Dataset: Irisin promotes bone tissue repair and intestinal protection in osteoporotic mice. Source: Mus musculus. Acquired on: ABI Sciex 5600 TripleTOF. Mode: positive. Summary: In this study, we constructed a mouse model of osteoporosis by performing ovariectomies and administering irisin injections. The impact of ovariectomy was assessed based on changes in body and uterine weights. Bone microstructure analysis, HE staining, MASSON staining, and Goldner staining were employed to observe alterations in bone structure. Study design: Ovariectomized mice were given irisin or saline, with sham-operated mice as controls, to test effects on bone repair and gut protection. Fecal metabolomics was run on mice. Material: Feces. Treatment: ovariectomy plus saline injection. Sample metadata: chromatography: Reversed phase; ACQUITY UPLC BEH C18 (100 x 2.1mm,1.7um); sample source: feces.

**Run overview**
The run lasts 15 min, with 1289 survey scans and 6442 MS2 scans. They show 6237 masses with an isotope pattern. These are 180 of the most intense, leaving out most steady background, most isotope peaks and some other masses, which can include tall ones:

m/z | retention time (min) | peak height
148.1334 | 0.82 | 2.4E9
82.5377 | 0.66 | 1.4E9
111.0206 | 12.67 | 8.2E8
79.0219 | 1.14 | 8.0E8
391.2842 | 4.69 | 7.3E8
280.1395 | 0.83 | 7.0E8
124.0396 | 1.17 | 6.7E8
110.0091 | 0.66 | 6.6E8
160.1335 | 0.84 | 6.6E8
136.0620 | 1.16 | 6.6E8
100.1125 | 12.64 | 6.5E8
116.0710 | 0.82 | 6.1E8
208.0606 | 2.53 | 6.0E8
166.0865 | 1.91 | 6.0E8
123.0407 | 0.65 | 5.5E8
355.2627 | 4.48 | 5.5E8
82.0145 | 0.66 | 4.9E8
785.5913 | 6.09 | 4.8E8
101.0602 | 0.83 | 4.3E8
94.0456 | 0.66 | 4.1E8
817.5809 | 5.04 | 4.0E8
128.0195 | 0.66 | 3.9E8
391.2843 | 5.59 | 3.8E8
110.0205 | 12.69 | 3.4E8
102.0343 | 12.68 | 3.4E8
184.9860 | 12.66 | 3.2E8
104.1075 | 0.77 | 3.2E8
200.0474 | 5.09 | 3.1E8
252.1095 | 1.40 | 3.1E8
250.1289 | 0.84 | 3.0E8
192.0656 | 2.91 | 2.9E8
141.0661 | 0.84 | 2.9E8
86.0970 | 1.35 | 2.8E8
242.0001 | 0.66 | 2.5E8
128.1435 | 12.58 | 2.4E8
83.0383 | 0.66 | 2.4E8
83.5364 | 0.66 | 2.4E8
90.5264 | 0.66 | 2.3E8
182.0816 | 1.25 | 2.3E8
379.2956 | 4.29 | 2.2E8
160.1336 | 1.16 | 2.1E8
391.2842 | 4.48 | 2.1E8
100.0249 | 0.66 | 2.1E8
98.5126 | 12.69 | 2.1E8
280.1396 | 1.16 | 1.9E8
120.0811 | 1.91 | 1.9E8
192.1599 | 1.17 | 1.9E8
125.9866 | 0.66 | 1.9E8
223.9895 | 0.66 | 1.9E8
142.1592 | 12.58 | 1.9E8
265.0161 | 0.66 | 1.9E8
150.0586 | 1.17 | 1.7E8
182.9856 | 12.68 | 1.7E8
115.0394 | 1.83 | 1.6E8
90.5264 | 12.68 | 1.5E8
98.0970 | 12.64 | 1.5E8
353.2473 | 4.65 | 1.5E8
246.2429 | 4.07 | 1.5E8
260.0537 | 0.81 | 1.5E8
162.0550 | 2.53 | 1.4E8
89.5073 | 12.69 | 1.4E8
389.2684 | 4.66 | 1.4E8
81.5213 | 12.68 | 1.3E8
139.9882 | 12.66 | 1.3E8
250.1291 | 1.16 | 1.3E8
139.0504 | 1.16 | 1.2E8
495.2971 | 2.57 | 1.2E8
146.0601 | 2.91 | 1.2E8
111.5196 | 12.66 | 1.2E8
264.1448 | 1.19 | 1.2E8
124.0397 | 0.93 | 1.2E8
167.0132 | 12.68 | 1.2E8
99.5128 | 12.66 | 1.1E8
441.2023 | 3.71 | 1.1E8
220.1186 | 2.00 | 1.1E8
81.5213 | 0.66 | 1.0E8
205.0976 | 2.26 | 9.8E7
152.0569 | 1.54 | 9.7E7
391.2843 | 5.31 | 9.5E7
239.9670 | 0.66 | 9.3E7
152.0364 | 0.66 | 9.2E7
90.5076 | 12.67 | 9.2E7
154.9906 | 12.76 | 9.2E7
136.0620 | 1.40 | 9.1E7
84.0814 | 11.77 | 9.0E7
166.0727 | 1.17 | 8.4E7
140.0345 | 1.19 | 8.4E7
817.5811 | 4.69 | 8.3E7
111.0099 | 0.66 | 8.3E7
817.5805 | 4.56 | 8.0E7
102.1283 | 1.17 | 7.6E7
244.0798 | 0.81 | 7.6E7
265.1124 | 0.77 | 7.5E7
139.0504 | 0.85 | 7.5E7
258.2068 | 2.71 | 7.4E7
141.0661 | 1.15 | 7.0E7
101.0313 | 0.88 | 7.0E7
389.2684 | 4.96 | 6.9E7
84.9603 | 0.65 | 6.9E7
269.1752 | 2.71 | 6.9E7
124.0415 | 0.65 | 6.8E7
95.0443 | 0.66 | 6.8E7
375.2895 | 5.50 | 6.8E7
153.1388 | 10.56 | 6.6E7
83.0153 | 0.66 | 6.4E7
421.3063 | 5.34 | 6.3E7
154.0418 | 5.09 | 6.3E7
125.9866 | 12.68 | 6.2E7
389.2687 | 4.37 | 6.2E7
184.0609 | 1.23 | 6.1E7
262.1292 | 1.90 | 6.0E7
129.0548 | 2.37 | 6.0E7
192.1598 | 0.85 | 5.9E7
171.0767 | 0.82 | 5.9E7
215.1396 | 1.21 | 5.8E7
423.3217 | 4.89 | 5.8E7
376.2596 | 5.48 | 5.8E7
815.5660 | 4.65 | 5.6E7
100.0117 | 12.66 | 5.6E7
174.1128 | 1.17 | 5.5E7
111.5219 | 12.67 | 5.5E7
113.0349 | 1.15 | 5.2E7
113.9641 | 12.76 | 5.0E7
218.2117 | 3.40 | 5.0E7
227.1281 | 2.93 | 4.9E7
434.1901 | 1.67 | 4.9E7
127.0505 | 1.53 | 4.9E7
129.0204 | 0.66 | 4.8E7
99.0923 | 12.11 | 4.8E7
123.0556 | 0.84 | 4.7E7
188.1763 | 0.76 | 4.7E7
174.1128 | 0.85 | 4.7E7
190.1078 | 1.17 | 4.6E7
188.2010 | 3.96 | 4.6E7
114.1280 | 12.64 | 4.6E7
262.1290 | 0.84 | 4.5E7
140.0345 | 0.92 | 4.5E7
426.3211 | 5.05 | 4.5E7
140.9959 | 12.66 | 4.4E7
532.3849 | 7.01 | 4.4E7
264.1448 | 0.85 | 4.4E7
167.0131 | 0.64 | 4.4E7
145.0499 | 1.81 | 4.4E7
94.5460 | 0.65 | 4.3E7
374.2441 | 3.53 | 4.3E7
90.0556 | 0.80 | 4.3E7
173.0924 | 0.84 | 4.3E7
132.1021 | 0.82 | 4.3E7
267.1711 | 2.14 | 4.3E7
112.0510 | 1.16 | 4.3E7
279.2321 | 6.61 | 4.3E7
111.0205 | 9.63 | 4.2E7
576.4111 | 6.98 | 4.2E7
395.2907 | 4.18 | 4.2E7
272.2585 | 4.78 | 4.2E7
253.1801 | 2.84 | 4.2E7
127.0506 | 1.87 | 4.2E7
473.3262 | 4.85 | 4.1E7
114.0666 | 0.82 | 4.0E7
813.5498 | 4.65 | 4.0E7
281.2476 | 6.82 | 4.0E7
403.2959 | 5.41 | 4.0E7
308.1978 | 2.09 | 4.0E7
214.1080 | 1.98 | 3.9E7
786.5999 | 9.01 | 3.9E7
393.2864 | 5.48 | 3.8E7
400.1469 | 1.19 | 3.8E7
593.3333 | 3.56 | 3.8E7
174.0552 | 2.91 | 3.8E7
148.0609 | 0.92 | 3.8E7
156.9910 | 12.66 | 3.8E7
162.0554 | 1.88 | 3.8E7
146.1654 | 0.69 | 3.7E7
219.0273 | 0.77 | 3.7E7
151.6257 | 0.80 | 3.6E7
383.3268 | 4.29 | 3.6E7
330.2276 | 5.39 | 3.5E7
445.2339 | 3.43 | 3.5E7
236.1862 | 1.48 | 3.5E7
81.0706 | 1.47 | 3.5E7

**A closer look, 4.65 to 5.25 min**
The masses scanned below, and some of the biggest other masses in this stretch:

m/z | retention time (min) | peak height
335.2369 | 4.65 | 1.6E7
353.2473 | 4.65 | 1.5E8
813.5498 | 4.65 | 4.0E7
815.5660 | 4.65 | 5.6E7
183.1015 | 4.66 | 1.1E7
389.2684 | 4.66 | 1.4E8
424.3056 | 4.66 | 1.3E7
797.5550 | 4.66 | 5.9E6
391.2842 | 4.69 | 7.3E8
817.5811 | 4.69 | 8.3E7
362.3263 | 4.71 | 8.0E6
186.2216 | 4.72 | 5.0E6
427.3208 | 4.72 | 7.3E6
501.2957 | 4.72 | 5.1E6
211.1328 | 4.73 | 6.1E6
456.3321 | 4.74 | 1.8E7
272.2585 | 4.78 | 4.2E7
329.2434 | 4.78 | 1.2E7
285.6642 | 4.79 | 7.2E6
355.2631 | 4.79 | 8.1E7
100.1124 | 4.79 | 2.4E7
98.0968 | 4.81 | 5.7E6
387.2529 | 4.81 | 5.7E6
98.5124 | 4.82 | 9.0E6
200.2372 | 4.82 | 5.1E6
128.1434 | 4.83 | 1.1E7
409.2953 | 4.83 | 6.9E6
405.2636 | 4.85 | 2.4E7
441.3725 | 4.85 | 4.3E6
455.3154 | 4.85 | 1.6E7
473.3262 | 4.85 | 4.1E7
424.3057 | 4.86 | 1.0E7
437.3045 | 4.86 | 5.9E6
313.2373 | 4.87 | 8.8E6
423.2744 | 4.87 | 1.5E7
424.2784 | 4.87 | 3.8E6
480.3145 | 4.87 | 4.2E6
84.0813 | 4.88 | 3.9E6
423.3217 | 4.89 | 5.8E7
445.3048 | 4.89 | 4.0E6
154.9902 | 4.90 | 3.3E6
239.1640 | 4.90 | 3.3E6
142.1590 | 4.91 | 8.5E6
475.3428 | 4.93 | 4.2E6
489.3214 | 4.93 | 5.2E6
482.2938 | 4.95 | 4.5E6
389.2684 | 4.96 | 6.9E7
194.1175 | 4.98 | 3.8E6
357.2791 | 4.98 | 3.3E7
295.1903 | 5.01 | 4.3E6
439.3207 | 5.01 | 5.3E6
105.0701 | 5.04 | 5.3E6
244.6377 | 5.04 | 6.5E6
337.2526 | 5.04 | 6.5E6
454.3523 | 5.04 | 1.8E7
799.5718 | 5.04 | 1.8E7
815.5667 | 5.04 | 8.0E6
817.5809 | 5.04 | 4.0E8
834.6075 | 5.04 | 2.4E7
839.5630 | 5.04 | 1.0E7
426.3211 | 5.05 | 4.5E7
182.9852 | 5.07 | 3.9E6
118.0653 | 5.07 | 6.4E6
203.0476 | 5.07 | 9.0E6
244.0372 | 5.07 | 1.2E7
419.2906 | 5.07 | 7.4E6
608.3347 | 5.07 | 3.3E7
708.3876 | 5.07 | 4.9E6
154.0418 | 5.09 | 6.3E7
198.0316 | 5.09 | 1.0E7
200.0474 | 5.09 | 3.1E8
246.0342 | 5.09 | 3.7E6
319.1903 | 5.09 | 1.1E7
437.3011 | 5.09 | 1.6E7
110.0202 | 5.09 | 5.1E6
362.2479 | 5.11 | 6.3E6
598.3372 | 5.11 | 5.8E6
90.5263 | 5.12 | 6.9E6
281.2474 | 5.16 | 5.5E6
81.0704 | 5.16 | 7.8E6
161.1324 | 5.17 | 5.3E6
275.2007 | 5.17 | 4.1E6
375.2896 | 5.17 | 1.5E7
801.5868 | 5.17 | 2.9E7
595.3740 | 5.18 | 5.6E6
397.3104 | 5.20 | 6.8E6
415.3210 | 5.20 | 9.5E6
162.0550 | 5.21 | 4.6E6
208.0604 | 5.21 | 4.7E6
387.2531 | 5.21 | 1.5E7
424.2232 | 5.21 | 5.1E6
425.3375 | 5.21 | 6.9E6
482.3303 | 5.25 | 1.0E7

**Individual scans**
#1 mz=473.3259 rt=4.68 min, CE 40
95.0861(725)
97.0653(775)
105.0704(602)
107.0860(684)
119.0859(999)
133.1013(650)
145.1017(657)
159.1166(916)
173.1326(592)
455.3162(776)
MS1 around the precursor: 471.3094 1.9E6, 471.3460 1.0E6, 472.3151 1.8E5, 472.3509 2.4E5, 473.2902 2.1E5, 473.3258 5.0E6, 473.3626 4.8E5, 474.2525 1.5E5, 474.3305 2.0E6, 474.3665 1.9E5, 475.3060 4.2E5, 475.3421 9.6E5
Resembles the [M+H-H2O]+ spectrum of Asiatic Acid (CC1CCC2(C(=O)O)CCC3(C)C(=CCC4C5(C)CC(O)C(O)C(C)(CO)C5CCC43C)C2C1C, m/z 471.3469); the precursor differs by +O -CH2. That gives C29H45O5+. The scaffold is a hypothesis.
Fragment ions:
- m/z 95.0861 C7H11+
- m/z 97.0653 C6H9O+
- m/z 105.0704 C8H9+
- m/z 107.0860 C8H11+
- m/z 119.0859 C9H11+
- m/z 133.1013 C10H13+
- m/z 145.1017 C11H13+
- m/z 159.1166 C12H15+
- m/z 173.1326 C13H17+
- m/z 455.3162 C29H43O4+ loss of H2O

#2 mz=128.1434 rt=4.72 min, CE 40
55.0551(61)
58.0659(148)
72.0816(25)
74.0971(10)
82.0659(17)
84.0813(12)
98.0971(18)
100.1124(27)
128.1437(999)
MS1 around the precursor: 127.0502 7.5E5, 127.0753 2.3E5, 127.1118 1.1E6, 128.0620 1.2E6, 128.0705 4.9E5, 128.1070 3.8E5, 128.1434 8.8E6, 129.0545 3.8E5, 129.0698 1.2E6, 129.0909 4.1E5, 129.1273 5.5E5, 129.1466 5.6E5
The ion is C8H18N+.
Fragment ions:
- m/z 55.0551 C4H7+ loss of C4H11N
- m/z 58.0659 C3H8N+ loss of C5H10
- m/z 72.0816 C4H10N+ loss of C4H8
- m/z 74.0971 C4H12N+ loss of C4H6
- m/z 84.0813 C5H10N+ loss of C3H8
- m/z 98.0971 C6H12N+ loss of C2H6
- m/z 100.1124 C6H14N+ loss of C2H4
- m/z 128.1437 precursor

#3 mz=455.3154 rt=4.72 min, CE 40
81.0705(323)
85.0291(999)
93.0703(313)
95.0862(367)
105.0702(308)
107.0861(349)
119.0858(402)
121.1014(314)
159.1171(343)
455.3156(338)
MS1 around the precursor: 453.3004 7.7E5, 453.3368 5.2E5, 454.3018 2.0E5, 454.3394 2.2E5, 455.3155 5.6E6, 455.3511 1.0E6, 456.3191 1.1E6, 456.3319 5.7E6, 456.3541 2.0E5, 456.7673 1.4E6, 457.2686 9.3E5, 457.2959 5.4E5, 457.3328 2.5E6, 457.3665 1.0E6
Appears at about the same time as scan 1, and the two masses fit one molecule, C29H44O5, as [M+H]+ there and [M+H-H2O]+ here. The ion is then C29H43O4+.
Fragment ions:
- m/z 81.0705 C6H9+
- m/z 85.0291 C4H5O2+
- m/z 93.0703 C7H9+
- m/z 95.0862 C7H11+
- m/z 105.0702 C8H9+
- m/z 107.0861 C8H11+
- m/z 119.0858 C9H11+
- m/z 121.1014 C9H13+
- m/z 159.1171 C12H15+
- m/z 455.3156 precursor

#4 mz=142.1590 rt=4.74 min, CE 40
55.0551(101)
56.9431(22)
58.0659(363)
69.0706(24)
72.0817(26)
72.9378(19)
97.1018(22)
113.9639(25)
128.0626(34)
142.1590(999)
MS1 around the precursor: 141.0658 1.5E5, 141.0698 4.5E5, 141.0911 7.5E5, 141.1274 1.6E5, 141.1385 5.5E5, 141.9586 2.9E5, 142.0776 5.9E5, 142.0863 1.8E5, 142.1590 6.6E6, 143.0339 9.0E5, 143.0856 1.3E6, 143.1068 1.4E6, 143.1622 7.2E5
The ion is C9H20N+.
Fragment ions:
- m/z 55.0551 C4H7+ loss of C5H13N
- m/z 58.0659 C3H8N+ loss of C6H12
- m/z 69.0706 C5H9+ loss of C4H11N
- m/z 72.0817 C4H10N+ loss of C5H10
- m/z 97.1018 C7H13+ loss of C2H7N
- m/z 142.1590 precursor

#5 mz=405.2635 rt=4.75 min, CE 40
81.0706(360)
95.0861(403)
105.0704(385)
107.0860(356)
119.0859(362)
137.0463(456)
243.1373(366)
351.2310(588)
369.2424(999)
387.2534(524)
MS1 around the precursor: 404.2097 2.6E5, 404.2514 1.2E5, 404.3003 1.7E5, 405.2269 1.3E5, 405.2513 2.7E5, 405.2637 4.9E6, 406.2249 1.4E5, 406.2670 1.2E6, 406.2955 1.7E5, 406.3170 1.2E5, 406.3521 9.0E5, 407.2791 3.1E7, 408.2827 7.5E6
The ion is C24H37O5+. May be an in-source fragment.
Fragment ions:
- m/z 81.0706 C6H9+
- m/z 95.0861 C7H11+
- m/z 105.0704 C8H9+
- m/z 107.0860 C8H11+
- m/z 119.0859 C9H11+
- m/z 369.2424 C24H33O3+ loss of 2 H2O
- m/z 387.2534 C24H35O4+ loss of H2O

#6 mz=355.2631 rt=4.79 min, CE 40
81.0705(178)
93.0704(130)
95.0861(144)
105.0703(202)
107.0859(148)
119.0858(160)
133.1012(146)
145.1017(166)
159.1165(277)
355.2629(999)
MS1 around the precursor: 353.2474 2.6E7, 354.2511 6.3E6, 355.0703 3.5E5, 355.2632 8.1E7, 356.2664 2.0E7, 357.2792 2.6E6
The ion is C24H35O2+. May be an in-source fragment.
Fragment ions:
- m/z 81.0705 C6H9+
- m/z 93.0704 C7H9+
- m/z 95.0861 C7H11+
- m/z 105.0703 C8H9+
- m/z 107.0859 C8H11+
- m/z 119.0858 C9H11+
- m/z 133.1012 C10H13+
- m/z 145.1017 C11H13+
- m/z 159.1165 C12H15+ loss of C12H20O2
- m/z 355.2629 precursor

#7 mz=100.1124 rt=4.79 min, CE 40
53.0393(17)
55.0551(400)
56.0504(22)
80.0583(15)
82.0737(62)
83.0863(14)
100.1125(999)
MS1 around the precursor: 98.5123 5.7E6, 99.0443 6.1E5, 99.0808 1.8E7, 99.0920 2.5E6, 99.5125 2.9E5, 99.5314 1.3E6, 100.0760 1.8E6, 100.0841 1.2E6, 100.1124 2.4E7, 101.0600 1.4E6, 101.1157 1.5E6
The ion is C6H14N+.
Fragment ions:
- m/z 53.0393 C4H5+
- m/z 55.0551 C4H7+ loss of C2H7N
- m/z 56.0504 C3H6N+ loss of C3H8
- m/z 100.1125 precursor

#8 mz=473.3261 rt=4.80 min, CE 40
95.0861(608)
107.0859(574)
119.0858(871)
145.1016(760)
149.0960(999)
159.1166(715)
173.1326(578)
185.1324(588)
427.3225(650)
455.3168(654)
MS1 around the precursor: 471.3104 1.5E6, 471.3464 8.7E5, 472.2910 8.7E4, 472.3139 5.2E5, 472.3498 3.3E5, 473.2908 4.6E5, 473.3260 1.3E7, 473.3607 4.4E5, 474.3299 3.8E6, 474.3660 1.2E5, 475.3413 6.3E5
Level 3: related to the [M+H-H2O]+ ion of Asiatic Acid, CC1CCC2(C(=O)O)CCC3(C)C(=CCC4C5(C)CC(O)C(O)C(C)(CO)C5CCC43C)C2C1C, with +O -CH2 (+1.9793 Da). That gives C29H45O5+. The formula is firmer than the structure.
Fragment ions:
- m/z 95.0861 C7H11+
- m/z 107.0859 C8H11+
- m/z 119.0858 C9H11+
- m/z 145.1016 C11H13+
- m/z 149.0960 C10H13O+
- m/z 159.1166 C12H15+
- m/z 173.1326 C13H17+
- m/z 427.3225 C28H43O3+ loss of CH2O2
- m/z 455.3168 C29H43O4+ loss of H2O

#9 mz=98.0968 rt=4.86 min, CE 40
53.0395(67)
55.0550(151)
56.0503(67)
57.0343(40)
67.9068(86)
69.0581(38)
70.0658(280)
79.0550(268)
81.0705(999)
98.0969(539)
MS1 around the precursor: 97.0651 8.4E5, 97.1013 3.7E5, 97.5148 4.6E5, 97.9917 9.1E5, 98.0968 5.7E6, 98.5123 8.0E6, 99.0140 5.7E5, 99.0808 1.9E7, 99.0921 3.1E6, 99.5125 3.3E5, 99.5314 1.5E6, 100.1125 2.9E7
Ion C6H12N+, likely [M+H]+ of C6H11N; structure open. The spectrum may be mixed.
Fragment ions:
- m/z 53.0395 C4H5+ loss of C2H7N
- m/z 55.0550 C4H7+ loss of C2H5N
- m/z 56.0503 C3H6N+ loss of C3H6
- m/z 70.0658 C4H8N+ loss of C2H4
- m/z 81.0705 C6H9+ loss of NH3
- m/z 98.0969 precursor

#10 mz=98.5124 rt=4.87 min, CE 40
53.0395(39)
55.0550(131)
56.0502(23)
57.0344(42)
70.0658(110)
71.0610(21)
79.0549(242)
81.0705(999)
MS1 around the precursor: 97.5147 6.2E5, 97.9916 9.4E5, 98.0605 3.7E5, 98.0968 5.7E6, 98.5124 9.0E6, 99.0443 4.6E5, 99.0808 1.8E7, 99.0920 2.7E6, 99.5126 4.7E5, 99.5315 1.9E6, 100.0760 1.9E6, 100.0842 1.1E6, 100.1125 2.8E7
No confident formula. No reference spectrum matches. The spectrum may be mixed.

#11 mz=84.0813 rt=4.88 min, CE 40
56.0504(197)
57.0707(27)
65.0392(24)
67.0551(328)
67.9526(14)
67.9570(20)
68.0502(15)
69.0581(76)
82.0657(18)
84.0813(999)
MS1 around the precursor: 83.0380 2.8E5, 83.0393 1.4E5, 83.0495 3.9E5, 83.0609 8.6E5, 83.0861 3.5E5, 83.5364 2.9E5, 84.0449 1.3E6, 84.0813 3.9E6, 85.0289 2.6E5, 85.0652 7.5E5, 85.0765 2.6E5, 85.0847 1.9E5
Ion C5H10N+, likely [M+H]+ of C5H9N; structure open.
Fragment ions:
- m/z 56.0504 C3H6N+ loss of C2H4
- m/z 57.0707 C4H9+ loss of HCN
- m/z 67.0551 C5H7+ loss of NH3
- m/z 68.0502 C4H6N+ loss of CH4
- m/z 84.0813 precursor

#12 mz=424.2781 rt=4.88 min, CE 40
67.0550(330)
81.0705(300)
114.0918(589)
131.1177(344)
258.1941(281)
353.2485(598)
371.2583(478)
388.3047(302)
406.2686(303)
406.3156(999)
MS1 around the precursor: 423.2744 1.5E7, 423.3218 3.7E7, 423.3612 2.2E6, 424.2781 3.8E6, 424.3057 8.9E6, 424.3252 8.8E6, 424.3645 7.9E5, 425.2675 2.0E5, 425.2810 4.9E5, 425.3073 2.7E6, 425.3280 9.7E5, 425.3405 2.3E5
Mass differences fit H2O to 406.2686. By mass alone: 114.0918 C6H12NO+, 81.0705 C6H9+, 67.0550 C5H7+. No confident formula. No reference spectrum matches. The spectrum may be mixed.

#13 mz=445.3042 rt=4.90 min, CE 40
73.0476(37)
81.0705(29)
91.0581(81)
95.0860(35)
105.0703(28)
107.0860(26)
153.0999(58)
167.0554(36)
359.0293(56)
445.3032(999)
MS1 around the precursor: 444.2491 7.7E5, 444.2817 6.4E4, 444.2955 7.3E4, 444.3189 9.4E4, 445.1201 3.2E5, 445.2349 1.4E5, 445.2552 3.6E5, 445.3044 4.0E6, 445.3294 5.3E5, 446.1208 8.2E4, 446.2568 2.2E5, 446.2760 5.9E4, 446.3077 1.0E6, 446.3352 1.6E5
Ion C24H42N2NaO4+, likely [M+Na]+ of C24H42N2O4; structure open. This ion alone may not settle the call.
Fragment ions:
- m/z 81.0705 C6H9+
- m/z 95.0860 C7H11+
- m/z 105.0703 C8H9+
- m/z 107.0860 C8H11+
- m/z 153.0999 C6H14N2NaO+
- m/z 445.3032 precursor

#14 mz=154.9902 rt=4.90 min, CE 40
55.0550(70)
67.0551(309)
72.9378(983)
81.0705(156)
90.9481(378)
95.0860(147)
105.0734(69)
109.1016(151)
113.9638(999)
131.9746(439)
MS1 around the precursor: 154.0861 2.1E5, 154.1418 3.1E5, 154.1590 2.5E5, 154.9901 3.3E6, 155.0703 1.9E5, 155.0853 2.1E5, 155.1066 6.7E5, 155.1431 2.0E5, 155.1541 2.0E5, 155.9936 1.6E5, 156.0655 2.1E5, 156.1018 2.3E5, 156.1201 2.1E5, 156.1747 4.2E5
Reads as iron adduct ion (FeC4H7N2O+).

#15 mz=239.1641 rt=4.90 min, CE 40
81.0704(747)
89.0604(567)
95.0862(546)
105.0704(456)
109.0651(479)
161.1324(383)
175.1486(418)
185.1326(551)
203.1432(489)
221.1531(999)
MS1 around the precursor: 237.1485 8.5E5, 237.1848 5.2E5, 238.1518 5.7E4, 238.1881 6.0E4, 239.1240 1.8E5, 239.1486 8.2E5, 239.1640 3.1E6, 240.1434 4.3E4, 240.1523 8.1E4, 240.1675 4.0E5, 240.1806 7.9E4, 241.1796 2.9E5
Ion C14H23O3+, likely [M+H]+ of C14H22O3; structure open.
Fragment ions:
- m/z 81.0704 C6H9+ loss of C8H14O3
- m/z 95.0862 C7H11+ loss of C7H12O3
- m/z 105.0704 C8H9+ loss of C6H14O3
- m/z 109.0651 C7H9O+ loss of C7H14O2
- m/z 161.1324 C12H17+ loss of C2H6O3
- m/z 175.1486 C13H19+ loss of CH2O2 + H2O
- m/z 185.1326 C14H17+ loss of 3 H2O
- m/z 203.1432 C14H19O+ loss of 2 H2O

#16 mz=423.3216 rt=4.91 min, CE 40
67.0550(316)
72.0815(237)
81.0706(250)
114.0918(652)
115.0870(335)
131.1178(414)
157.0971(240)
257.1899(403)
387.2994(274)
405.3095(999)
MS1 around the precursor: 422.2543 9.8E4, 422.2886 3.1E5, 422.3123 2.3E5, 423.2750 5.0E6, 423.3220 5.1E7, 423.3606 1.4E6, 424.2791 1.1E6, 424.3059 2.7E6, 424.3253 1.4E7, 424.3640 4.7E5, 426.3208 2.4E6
Comes out with scan 13, and the two masses fit one molecule, C24H42N2O4, as [M+Na]+ there and [M+H]+ here. The ion is then C24H43N2O4+.
Fragment ions:
- m/z 67.0550 C5H7+
- m/z 72.0815 C4H10N+
- m/z 81.0706 C6H9+
- m/z 114.0918 C6H12NO+
- m/z 115.0870 C5H11N2O+
- m/z 131.1178 C6H15N2O+
- m/z 157.0971 C7H13N2O2+

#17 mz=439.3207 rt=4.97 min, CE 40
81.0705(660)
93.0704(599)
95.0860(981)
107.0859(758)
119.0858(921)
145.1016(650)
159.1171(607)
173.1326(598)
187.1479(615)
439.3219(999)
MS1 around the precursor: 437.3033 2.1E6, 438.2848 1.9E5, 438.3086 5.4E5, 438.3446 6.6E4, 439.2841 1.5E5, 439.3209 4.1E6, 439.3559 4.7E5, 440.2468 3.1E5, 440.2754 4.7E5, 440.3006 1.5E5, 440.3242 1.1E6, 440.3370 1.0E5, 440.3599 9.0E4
By mass alone: 173.1326 C13H17+, 159.1171 C12H15+, 145.1016 C11H13+, 119.0858 C9H11+, 107.0859 C8H11+, 95.0860 C7H11+, 93.0704 C7H9+, 81.0705 C6H9+. No confident formula. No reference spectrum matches.

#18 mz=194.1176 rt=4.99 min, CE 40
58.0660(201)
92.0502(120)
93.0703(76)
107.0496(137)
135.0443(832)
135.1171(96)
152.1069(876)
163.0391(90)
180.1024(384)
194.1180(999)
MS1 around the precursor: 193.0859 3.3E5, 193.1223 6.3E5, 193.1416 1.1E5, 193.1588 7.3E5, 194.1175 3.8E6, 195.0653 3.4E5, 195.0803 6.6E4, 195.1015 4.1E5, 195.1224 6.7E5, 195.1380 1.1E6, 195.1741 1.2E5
Best ion formula, uncertain: C11H16NO2+.
Fragment ions:
- m/z 58.0660 C3H8N+ loss of C8H8O2
- m/z 92.0502 C6H6N+ loss of C5H10O2
- m/z 93.0703 C7H9+ loss of C4H7NO2
- m/z 107.0496 C7H7O+ loss of C4H9NO
- m/z 135.0443 C8H7O2+ loss of C3H9N
- m/z 135.1171 C10H15+ loss of CHNO2
- m/z 152.1069 C9H14NO+ loss of C2H2O
- m/z 180.1024 C10H14NO2+ loss of CH2
- m/z 194.1180 precursor

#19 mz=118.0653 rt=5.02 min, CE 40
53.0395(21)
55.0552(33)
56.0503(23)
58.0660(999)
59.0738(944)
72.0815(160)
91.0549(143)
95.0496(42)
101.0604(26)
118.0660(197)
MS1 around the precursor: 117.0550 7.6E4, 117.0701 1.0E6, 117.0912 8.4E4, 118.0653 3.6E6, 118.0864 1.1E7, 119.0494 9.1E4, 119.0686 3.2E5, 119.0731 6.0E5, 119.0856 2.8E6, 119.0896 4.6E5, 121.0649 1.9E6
The ion is C8H8N+. The spectrum may be mixed.

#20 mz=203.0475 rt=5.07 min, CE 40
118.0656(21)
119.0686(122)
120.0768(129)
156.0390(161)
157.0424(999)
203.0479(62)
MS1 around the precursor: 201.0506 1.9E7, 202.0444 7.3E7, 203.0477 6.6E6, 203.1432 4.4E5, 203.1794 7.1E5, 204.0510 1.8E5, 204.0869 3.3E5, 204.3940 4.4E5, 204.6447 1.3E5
Reads as iron adduct ion (FeC6H15N2O2+).

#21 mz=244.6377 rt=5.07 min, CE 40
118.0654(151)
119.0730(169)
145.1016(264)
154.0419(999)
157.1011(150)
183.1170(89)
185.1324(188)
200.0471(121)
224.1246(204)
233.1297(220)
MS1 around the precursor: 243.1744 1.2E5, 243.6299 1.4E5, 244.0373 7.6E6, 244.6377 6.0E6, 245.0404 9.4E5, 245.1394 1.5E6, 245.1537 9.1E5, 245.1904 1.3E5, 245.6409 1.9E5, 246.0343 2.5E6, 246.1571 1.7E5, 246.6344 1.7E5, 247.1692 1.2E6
No confident formula. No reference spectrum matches. The spectrum may be mixed.

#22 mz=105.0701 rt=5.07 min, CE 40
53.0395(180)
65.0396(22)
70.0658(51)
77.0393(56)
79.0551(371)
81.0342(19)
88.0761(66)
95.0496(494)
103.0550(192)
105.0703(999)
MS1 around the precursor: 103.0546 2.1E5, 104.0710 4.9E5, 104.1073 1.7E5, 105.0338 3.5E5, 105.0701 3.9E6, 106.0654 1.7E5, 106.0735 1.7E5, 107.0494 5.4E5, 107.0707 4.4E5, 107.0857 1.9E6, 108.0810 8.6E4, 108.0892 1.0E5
Mass differences fit C2H4 to 77.0393. By mass alone: 103.0550 C8H7+, 79.0551 C6H7+, 77.0393 C6H5+, 53.0395 C4H5+. No confident formula. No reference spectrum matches.

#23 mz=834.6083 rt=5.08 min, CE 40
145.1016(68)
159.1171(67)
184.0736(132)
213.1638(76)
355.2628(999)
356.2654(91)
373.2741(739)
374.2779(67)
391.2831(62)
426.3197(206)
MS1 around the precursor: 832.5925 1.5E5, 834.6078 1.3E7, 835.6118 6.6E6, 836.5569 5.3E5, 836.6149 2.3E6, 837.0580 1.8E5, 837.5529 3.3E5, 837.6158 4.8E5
[2M+NH4]+ of C24H40O5; best candidate, uncertain: cholic acid, CC(CCC(=O)O)C1CCC2C3C(O)CC4CC(O)CCC4(C)C3CC(O)C12C. This ion alone may not settle the call.
Fragment ions:
- m/z 145.1016 C11H13+
- m/z 159.1171 C12H15+
- m/z 213.1638 C16H21+
- m/z 355.2628 C24H35O2+
- m/z 373.2741 C24H37O3+

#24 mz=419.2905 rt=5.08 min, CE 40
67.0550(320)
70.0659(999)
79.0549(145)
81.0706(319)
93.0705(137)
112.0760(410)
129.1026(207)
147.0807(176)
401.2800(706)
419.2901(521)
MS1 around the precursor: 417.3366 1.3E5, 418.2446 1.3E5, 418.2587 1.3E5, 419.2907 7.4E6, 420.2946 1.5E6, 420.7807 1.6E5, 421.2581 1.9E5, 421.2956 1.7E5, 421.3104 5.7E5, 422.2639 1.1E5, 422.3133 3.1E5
The ion is C24H39N2O4+. A better scan would help confirm this.
Fragment ions:
- m/z 67.0550 C5H7+
- m/z 70.0659 C4H8N+
- m/z 79.0549 C6H7+
- m/z 81.0706 C6H9+
- m/z 93.0705 C7H9+
- m/z 112.0760 C6H10NO+
- m/z 129.1026 C6H13N2O+
- m/z 147.0807 C10H11O+
- m/z 401.2800 C24H37N2O3+ loss of H2O
- m/z 419.2901 precursor

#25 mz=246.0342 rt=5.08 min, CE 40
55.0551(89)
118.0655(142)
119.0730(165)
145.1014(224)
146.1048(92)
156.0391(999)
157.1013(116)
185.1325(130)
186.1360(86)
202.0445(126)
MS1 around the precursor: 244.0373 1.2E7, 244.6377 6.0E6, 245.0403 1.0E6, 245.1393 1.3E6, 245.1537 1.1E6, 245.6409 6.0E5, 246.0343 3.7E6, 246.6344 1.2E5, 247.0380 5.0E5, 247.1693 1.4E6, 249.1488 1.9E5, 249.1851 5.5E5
Best ion formula, uncertain: C10H11ClNO4+. The selected precursor is its M+2 isotope peak.

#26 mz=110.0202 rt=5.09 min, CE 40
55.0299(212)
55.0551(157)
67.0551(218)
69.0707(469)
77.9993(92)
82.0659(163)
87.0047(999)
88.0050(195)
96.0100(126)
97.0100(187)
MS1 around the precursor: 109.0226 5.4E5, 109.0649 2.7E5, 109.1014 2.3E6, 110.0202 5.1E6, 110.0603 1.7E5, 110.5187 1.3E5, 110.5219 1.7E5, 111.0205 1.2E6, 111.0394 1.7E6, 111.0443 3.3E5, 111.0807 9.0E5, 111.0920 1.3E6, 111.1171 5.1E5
No confident formula. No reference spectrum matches.

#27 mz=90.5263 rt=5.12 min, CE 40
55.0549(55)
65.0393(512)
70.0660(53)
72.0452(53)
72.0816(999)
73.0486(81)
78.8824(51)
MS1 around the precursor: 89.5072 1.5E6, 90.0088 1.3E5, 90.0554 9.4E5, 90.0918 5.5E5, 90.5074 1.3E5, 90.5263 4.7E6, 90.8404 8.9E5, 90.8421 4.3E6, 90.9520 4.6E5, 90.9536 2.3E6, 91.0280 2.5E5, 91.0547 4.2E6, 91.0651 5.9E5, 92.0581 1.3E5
No confident formula. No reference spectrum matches. The spectrum may be mixed.

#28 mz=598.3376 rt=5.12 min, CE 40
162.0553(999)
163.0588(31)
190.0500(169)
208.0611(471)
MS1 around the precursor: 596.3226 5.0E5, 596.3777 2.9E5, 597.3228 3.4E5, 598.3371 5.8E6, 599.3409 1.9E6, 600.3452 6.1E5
Tentative formulas, best first: C34H48NO8+, score 0.81. If C34H48NO8+: fragments: 208.0611 C10H10NO4+, 190.0500 C10H8NO3+, 162.0553 C9H8NO2+. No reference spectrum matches.

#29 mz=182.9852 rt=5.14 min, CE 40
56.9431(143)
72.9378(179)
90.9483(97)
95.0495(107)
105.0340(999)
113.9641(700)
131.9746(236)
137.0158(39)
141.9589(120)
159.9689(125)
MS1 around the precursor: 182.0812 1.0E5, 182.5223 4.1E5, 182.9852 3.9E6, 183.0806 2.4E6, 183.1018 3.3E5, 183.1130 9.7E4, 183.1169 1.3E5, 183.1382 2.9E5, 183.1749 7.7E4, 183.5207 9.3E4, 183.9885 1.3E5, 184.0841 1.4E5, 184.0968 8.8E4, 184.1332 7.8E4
Likely inorganic or metal-containing ion. The spectrum may be mixed.

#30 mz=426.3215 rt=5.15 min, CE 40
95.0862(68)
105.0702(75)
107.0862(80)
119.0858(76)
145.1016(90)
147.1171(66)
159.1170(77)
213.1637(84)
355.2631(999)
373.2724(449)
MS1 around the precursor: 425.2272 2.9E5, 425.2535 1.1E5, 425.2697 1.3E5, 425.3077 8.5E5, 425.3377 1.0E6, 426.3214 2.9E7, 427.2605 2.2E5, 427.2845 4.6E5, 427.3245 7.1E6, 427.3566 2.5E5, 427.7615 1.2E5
Elutes with scan 23, and the two masses fit one molecule, C24H40O5, as [2M+NH4]+ there and [M+NH4]+ here. [M+NH4]+ of cholic acid (C24H40O5); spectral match. CC(CCC(=O)O)C1CCC2C3C(O)CC4CC(O)CCC4(C)C3CC(O)C12C.
Fragment ions:
- m/z 95.0862 C7H11+
- m/z 105.0702 C8H9+
- m/z 107.0862 C8H11+
- m/z 119.0858 C9H11+
- m/z 145.1016 C11H13+
- m/z 147.1171 C11H15+
- m/z 159.1170 C12H15+
- m/z 213.1637 C16H21+
- m/z 355.2631 C24H35O2+

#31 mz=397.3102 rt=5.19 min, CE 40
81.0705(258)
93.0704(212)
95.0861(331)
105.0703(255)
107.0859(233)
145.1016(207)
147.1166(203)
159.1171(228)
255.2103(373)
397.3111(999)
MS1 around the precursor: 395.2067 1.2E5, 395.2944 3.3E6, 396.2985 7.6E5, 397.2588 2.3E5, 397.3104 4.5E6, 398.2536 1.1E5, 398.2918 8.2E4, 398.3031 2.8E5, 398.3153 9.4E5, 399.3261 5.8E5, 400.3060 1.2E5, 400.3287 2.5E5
The ion is C27H41O2+.
Fragment ions:
- m/z 81.0705 C6H9+
- m/z 93.0704 C7H9+
- m/z 95.0861 C7H11+
- m/z 105.0703 C8H9+
- m/z 107.0859 C8H11+
- m/z 145.1016 C11H13+
- m/z 147.1166 C11H15+
- m/z 159.1171 C12H15+
- m/z 397.3111 precursor

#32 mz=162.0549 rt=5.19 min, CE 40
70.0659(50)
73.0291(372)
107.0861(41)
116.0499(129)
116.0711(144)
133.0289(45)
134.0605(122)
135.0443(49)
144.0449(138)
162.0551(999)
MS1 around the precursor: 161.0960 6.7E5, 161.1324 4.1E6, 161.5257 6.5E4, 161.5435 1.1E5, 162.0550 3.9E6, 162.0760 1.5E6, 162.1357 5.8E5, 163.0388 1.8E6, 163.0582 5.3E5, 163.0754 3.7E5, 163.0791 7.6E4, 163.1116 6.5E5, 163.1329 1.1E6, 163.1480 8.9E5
Ion C9H8NO2+, likely [M+H]+ of C9H7NO2; structure open.
Fragment ions:
- m/z 73.0291 C3H5O2+ loss of C6H3N
- m/z 116.0499 C8H6N+ loss of CH2O2
- m/z 133.0289 C8H5O2+ loss of CH3N
- m/z 134.0605 C8H8NO+ loss of CO
- m/z 135.0443 C8H7O2+ loss of HCN
- m/z 144.0449 C9H6NO+ loss of H2O
- m/z 162.0551 precursor

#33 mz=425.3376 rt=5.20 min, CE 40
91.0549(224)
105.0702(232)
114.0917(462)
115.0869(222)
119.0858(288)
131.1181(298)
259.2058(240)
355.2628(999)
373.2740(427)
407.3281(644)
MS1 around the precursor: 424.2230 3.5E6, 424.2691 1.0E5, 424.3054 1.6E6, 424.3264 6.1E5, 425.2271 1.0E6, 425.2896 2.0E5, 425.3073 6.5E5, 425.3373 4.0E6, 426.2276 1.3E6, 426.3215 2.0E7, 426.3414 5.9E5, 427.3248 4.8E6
Best ion formula, uncertain: C24H45N2O4+.
Fragment ions:
- m/z 91.0549 C7H7+
- m/z 105.0702 C8H9+
- m/z 114.0917 C6H12NO+
- m/z 115.0869 C5H11N2O+
- m/z 119.0858 C9H11+
- m/z 131.1181 C6H15N2O+
- m/z 407.3281 C24H43N2O3+ loss of H2O

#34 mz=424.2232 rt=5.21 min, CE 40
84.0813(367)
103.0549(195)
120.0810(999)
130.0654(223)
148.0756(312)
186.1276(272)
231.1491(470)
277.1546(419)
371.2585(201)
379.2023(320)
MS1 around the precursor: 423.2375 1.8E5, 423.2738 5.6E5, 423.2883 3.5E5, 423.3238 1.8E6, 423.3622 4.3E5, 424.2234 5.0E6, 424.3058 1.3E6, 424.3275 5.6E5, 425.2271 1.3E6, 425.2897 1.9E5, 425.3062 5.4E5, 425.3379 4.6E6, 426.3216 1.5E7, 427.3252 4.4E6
Ion C24H30N3O4+, likely [M+H]+ of C24H29N3O4; structure open.
Fragment ions:
- m/z 84.0813 C5H10N+
- m/z 103.0549 C8H7+
- m/z 120.0810 C8H10N+
- m/z 130.0654 C9H8N+
- m/z 148.0756 C9H10NO+
- m/z 186.1276 C13H16N+
- m/z 231.1491 C14H19N2O+ loss of C10H11NO3
- m/z 277.1546 C15H21N2O3+ loss of C9H9NO
- m/z 379.2023 C23H27N2O3+ loss of CH3NO

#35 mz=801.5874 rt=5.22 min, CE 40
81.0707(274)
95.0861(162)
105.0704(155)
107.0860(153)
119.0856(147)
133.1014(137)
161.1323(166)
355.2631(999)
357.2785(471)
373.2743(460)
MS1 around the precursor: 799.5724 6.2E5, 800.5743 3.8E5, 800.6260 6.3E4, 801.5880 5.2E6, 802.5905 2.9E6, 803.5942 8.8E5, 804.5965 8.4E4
By mass alone: 161.1323 C12H17+, 133.1014 C10H13+, 119.0856 C9H11+, 107.0860 C8H11+, 105.0704 C8H9+, 95.0861 C7H11+, 81.0707 C6H9+. No confident formula. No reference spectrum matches.

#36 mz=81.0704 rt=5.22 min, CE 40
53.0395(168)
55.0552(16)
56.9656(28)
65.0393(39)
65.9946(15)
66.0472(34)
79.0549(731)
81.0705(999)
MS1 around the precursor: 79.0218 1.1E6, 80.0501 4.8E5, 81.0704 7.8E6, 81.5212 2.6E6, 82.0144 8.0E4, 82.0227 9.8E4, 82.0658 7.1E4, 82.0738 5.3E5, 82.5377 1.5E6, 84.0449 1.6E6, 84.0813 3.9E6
The ion is C6H9+.

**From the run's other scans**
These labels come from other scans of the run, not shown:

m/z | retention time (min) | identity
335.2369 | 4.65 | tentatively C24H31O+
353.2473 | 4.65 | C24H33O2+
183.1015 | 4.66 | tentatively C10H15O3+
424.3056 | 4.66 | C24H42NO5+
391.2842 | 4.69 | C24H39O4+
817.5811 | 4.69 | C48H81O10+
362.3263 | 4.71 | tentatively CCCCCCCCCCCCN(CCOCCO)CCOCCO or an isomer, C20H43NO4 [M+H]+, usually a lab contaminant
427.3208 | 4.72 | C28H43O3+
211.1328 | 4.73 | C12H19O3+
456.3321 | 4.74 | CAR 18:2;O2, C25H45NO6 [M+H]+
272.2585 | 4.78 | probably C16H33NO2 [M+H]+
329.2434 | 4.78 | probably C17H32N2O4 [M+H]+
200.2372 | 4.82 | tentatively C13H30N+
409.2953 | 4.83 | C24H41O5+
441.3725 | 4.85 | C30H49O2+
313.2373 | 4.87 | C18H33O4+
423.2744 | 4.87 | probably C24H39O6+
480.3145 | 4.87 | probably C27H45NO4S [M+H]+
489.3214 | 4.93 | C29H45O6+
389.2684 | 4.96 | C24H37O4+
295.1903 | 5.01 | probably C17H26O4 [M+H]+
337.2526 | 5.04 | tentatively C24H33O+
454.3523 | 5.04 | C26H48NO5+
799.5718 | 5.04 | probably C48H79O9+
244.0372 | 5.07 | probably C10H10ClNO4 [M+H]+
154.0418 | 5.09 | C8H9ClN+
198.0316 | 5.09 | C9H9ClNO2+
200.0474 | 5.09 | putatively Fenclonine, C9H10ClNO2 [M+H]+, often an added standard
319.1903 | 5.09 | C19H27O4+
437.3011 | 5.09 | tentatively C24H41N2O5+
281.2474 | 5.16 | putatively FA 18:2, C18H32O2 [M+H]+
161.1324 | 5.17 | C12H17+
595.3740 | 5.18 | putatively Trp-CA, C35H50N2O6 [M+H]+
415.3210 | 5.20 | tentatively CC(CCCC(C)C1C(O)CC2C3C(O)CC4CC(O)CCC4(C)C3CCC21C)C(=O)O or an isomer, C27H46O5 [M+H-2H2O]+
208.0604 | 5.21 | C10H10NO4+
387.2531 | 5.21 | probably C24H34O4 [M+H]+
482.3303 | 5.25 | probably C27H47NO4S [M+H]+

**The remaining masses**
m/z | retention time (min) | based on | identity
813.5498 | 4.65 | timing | probably [2M+H]+ of the molecule that gives 424.3056 (C24H38O5)
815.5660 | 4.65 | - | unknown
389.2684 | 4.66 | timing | probably [M+H-H2O]+ of the molecule that gives 424.3056 (C24H38O5)
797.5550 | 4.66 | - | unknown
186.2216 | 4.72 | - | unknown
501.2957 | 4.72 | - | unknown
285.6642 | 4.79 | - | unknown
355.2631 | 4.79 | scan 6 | C24H35O2+
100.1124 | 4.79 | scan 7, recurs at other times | C6H14N+ (perhaps background, or a peak's tail)
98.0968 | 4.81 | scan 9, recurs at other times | probably C6H11N [M+H]+ (the spectrum may be mixed) (perhaps background, or a peak's tail)
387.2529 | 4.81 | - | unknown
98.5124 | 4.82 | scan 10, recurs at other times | unknown (perhaps background, or a peak's tail)
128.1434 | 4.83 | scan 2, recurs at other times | C8H18N+ (perhaps background, or a peak's tail)
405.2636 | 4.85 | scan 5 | C24H37O5+
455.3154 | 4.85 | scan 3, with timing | probably [M+H-H2O]+ of the molecule that gives 473.3262 (C29H44O5)
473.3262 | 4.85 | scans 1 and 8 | C29H45O5+, which with 455.3154 and 437.3045 fits [M+H]+ of C29H44O5
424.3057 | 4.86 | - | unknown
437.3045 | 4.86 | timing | probably [M+H-2H2O]+ of the molecule that gives 473.3262 (C29H44O5)
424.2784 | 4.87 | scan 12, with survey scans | probably an isotope peak of 423.2744
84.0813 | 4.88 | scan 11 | probably C5H9N [M+H]+
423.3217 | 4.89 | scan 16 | probably C24H42N2O4 [M+H]+
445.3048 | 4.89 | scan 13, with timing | probably [M+Na]+ of the molecule that gives 423.3217 (C24H42N2O4)
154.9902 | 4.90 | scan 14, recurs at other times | probably an iron adduct ion (perhaps background, or a peak's tail)
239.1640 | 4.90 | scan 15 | probably C14H22O3 [M+H]+
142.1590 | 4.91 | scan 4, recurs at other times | C9H20N+ (perhaps background, or a peak's tail)
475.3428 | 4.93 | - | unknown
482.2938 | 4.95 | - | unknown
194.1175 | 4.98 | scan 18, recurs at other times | tentatively C11H16NO2+ (perhaps background, or a peak's tail)
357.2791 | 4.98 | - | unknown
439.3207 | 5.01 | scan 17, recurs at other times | unknown (perhaps background, or a peak's tail)
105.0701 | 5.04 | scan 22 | unknown
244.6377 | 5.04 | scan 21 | unknown
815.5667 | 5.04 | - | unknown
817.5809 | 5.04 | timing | probably [2M+H]+ of the molecule that gives 426.3211 (putatively cholic acid)
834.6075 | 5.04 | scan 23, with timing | probably [2M+NH4]+ of the molecule that gives 426.3211 (putatively cholic acid)
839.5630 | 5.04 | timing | probably [2M+Na]+ of the molecule that gives 426.3211 (putatively cholic acid)
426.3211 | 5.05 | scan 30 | putatively cholic acid, C24H40O5 [M+NH4]+
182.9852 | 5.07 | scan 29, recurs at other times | probably an inorganic or metal-containing ion (perhaps background, or a peak's tail)
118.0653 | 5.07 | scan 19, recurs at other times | probably C8H8N+ (the spectrum may be mixed) (perhaps background, or a peak's tail)
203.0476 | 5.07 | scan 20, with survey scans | probably an isotope peak of 200.0474
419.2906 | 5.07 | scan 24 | probably C24H39N2O4+
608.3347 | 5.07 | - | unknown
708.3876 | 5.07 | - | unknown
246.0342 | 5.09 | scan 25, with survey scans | probably an isotope peak of 244.0372
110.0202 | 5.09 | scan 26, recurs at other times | unknown (perhaps background, or a peak's tail)
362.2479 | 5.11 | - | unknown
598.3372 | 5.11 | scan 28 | unknown
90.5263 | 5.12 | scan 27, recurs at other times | unknown (perhaps background, or a peak's tail)
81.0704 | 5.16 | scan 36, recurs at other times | probably C6H9+ (perhaps background, or a peak's tail)
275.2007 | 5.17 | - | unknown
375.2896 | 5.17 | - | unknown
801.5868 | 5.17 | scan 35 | unknown
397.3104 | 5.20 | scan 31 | C27H41O2+
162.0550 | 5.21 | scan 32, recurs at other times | probably C9H7NO2 [M+H]+ (perhaps background, or a peak's tail)
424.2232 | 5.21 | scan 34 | probably C24H29N3O4 [M+H]+
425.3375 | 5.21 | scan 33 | tentatively C24H45N2O4+

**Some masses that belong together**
- At 4.66 min, 3 masses probably come from one molecule, C24H38O5: 424.3056 [M+NH4]+, 389.2684 [M+H-H2O]+ and 813.5498 [2M+H]+.
- At 4.85 min, 3 masses probably come from one molecule, C29H44O5: 473.3262 [M+H]+, 455.3154 [M+H-H2O]+ and 437.3045 [M+H-2H2O]+.
- At 4.89 min, 2 masses probably come from one molecule, C24H42N2O4: 423.3217 [M+H]+ and 445.3048 [M+Na]+.
- At 5.05 min, 4 masses probably come from one molecule, putatively cholic acid (C24H40O5): 426.3211 [M+NH4]+, 817.5809 [2M+H]+, 839.5630 [2M+Na]+ and 834.6075 [2M+NH4]+.